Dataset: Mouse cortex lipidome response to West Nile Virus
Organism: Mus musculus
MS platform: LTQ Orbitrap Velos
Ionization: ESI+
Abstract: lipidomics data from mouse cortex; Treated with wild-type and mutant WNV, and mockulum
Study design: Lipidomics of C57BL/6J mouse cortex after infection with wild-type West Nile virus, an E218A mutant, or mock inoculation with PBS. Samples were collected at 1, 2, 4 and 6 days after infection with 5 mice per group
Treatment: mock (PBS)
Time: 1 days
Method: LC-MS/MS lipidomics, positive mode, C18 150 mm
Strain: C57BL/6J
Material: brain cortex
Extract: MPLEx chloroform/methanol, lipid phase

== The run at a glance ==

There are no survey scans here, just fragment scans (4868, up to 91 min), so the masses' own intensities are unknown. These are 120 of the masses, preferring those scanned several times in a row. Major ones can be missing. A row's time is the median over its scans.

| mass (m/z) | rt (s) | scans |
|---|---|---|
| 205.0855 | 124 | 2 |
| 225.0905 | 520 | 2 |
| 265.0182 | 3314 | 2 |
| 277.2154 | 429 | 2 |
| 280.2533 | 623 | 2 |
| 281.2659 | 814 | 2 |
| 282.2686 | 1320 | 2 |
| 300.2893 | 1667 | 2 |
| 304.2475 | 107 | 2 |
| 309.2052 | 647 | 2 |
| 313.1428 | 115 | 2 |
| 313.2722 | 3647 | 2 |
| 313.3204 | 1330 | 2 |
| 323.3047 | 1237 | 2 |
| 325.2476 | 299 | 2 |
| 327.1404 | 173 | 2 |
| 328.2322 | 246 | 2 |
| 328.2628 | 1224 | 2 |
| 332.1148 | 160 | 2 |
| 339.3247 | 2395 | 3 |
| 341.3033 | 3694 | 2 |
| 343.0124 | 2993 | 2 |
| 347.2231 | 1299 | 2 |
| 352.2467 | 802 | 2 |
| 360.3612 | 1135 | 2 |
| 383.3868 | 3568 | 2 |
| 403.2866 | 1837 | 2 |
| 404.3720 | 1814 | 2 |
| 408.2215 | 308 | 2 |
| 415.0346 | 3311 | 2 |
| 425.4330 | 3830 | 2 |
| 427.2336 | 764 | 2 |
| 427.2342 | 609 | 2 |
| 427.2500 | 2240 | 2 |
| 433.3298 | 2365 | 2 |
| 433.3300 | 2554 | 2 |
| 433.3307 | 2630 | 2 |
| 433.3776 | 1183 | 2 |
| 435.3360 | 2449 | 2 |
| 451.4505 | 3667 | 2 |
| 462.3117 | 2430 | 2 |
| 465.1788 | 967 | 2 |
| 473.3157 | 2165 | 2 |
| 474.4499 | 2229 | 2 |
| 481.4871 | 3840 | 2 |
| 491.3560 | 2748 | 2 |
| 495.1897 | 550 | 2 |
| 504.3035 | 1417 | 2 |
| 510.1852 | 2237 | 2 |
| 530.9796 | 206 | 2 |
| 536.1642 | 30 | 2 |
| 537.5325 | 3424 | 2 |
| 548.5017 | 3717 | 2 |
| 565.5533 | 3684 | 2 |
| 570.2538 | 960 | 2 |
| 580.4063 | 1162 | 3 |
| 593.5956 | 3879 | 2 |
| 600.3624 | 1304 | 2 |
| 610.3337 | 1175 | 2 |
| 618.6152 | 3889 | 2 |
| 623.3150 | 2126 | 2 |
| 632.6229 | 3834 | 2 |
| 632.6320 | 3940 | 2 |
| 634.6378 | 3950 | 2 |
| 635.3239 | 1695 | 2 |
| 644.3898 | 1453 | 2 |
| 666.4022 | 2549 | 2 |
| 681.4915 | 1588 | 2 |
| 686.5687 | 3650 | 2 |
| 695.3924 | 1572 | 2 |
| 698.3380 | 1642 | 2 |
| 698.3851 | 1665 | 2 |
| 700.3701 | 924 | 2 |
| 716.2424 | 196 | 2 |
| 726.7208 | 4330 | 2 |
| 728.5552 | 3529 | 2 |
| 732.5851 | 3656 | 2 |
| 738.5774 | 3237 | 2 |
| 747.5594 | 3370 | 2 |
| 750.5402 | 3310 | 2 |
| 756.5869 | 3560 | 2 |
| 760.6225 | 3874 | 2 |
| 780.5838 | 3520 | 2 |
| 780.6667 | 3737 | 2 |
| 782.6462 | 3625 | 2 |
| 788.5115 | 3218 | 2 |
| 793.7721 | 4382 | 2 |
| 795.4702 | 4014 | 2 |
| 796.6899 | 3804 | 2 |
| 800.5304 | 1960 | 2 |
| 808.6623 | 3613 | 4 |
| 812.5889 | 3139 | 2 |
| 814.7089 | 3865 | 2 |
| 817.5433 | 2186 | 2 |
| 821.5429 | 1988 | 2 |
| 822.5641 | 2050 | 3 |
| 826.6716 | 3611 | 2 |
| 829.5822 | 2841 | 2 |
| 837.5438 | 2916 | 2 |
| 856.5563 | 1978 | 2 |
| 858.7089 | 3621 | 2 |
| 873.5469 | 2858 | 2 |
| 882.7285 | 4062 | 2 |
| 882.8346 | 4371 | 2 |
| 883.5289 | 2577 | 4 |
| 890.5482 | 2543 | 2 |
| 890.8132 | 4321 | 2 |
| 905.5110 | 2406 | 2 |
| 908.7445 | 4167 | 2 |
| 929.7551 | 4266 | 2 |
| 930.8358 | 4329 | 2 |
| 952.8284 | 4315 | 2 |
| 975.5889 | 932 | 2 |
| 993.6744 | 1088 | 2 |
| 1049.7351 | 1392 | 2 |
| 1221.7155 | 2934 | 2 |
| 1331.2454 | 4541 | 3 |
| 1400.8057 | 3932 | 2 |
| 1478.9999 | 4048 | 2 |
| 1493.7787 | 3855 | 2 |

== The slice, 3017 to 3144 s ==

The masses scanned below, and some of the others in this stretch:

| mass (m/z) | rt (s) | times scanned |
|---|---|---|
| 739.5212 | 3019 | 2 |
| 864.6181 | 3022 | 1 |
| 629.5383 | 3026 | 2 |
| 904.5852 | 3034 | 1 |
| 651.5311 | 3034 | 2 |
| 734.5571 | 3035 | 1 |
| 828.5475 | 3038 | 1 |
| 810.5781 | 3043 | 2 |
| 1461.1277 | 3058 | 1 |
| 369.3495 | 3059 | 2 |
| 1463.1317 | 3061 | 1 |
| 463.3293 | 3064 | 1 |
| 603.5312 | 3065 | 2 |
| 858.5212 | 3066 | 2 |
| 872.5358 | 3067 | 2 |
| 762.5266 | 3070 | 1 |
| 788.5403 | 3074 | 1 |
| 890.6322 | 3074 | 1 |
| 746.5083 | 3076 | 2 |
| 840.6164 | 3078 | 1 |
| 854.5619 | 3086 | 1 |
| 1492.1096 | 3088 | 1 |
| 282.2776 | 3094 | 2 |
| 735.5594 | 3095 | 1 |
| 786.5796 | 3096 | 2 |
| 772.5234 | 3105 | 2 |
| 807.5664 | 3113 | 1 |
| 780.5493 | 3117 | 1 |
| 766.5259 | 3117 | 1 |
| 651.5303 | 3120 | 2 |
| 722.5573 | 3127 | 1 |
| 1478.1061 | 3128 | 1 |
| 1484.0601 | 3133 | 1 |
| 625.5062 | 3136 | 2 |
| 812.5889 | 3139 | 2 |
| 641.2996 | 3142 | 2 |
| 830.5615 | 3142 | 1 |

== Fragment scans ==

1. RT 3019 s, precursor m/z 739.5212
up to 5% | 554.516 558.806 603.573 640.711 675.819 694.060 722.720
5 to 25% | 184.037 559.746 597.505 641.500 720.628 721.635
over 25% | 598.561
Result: Candidate ion formulas, none certain: C42H76O8P+, score 0.11. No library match.

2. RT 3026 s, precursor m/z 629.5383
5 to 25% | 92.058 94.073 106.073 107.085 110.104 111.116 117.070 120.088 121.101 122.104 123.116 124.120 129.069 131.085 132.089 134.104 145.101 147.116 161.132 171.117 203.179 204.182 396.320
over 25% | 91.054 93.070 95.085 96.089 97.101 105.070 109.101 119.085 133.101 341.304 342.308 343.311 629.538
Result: Best ion formula, uncertain: C41H71O4+. The selected precursor is its M+2 isotope peak.

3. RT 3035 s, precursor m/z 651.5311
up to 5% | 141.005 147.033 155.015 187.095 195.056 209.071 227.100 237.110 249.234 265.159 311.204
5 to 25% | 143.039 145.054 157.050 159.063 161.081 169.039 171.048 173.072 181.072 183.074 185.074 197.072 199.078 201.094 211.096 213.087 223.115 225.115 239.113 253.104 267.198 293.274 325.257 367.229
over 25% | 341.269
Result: Likely formula C43H72O5 ([M+H-H2O]+, ion C43H71O4+). A better scan would help confirm this.
Assigned peaks:
  341.269 = C20H37O4+
  211.096 = C11H15O4+
  161.081 = C7H13O4+
  157.050 = C7H9O4+

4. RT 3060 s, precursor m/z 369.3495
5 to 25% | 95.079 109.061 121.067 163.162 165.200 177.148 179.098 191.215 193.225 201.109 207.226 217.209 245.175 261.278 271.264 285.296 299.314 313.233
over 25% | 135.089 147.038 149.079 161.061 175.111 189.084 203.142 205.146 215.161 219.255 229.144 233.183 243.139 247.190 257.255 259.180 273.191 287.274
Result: The ion is C27H45+. A better scan would help confirm this. Some main peaks are unassigned, so the spectrum may be mixed.

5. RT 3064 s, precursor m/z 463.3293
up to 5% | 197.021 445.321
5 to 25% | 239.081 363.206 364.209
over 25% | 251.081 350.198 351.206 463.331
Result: [M+H]+ of C30H42N2O2; a weak lead is 1,4-bis(octylamino)anthracene-9,10-dione, CCCCCCCCNc1ccc(NCCCCCCCC)c2c1C(=O)c1ccccc1C2=O or something close to it. Likely class: Anthracenes.
Candidates for C30H42N2O2 [M+H]+, with the chance of each:
  1,4-bis(octylamino)anthracene-9,10-dione, CCCCCCCCNc1ccc(NCCCCCCCC)c2c1C(=O)c1ccccc1C2=O, p=0.26
  1,4-bis(2-ethylhexylamino)anthracene-9,10-dione, CCCCC(CC)CNc1ccc(NCC(CC)CCCC)c2c1C(=O)c1ccccc1C2=O, p=0.26
  something else, p=0.48
Assigned peaks:
  463.331 = C30H43N2O2+ precursor
  363.206 = C23H27N2O2+
  351.206 = C22H27N2O2+
  350.198 = C22H26N2O2+•
  251.081 = C15H11N2O2+
  239.081 = C14H11N2O2+

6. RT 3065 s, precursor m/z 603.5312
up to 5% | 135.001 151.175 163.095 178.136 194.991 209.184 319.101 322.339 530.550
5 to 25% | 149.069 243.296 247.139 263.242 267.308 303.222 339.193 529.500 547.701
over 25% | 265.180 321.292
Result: Best ion formula, uncertain: C39H71O4+.
Assigned peaks:
  529.500 = C36H65O2+
  265.180 = C16H25O3+

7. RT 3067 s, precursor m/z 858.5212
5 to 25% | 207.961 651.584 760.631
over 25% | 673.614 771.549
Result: The ion is C46H78NNaO10P+. A better scan would help confirm this. Some main peaks are unassigned, so the spectrum may be mixed.

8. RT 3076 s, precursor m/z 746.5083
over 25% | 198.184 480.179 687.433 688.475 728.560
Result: Best ion formula, uncertain: C43H73NO7P+.

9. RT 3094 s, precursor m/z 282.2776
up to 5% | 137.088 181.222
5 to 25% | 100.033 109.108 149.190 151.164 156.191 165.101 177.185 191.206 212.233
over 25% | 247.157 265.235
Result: Best ion formula, uncertain: C18H36NO+. Some main peaks are unassigned, so the spectrum may be mixed.

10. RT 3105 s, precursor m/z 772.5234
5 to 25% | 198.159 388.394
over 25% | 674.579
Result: The ion is C45H75NO7P+. A better scan would help confirm this. Some main peaks are unassigned, so the spectrum may be mixed.

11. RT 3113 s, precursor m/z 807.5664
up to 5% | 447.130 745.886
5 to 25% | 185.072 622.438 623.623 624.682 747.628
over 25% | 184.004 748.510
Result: Best ion formula, uncertain: C46H81NO8P+. The selected precursor is its M+1 isotope peak.

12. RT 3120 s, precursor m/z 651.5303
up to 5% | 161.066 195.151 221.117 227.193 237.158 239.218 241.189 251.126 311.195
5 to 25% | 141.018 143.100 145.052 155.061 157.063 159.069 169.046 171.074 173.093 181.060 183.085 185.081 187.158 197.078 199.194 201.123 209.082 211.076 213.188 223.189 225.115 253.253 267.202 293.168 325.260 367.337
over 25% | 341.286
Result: The ion is C43H71O4+. A better scan would help confirm this.

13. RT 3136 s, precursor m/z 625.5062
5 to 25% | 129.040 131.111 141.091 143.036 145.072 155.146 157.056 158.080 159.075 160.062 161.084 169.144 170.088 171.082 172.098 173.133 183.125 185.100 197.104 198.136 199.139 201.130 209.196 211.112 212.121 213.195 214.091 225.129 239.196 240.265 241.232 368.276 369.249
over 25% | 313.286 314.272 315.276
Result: Small ions: 173.133 C13H17+, 169.144 C8H17N4+, 141.091 C8H13O2+. Formula: undetermined. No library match.

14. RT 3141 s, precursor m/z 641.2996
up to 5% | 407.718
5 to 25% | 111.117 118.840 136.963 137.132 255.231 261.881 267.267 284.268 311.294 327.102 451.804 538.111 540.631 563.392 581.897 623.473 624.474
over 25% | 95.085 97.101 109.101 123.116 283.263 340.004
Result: Small ions: 137.132 C10H17+, 123.116 C9H15+, 111.117 C8H15+, 109.101 C8H13+, 97.101 C7H13+, 95.085 C7H11+. Formula: undetermined. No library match.

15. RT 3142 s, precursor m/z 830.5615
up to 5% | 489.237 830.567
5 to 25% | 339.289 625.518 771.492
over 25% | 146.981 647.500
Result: Likely formula C46H82NO8P ([M+Na]+, ion C46H82NNaO8P+). Likely class: Glycerophospholipids.
Assigned peaks:
  830.567 = C46H82NNaO8P+ precursor
  771.492 = C43H73NaO8P+
  489.237 = C25H39NaO6P+
  339.289 = C21H39O3+
  146.981 = C2H5NaO4P+

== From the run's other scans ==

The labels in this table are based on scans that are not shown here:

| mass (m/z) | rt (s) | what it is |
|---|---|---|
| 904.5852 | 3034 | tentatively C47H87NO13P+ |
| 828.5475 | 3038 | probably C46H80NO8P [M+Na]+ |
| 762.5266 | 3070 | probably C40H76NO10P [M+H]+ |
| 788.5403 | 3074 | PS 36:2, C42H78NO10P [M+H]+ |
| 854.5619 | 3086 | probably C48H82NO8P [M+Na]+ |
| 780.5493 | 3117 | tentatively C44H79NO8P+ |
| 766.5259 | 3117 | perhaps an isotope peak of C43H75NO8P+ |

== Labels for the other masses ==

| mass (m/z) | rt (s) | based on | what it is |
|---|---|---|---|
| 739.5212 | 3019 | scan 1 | unknown |
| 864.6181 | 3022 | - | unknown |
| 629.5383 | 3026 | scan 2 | perhaps an isotope peak of C41H71O4+ |
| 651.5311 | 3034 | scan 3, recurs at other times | probably C43H72O5 [M+H-H2O]+ (perhaps background, or a peak's tail) |
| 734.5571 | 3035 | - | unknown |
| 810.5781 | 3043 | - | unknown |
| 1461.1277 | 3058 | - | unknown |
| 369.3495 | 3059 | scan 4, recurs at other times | probably C27H45+ (the spectrum may be mixed) (perhaps background, or a peak's tail) |
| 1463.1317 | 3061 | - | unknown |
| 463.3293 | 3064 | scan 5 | tentatively 1,4-bis(octylamino)anthracene-9,10-dione or an isomer, C30H42N2O2 [M+H]+, usually a lab contaminant |
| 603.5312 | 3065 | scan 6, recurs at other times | tentatively C39H71O4+ (perhaps background, or a peak's tail) |
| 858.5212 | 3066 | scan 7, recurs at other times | probably C46H78NNaO10P+ (the spectrum may be mixed) (perhaps background, or a peak's tail) |
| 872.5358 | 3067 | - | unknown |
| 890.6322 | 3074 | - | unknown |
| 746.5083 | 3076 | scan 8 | tentatively C43H73NO7P+ |
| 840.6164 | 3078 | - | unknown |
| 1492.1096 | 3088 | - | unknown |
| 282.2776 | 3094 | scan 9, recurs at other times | tentatively C18H36NO+ (the spectrum may be mixed) (perhaps background, or a peak's tail) |
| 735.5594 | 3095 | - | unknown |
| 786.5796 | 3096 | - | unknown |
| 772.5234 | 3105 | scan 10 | probably C45H75NO7P+ (the spectrum may be mixed) |
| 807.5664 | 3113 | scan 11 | perhaps an isotope peak of C46H81NO8P+ |
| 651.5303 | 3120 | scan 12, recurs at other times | probably C43H71O4+ (perhaps background, or a peak's tail) |
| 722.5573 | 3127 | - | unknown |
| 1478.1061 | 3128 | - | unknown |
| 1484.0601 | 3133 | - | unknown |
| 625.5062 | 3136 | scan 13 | unknown |
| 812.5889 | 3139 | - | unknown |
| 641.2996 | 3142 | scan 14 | unknown |
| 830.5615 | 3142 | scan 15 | probably C46H82NO8P [M+Na]+ |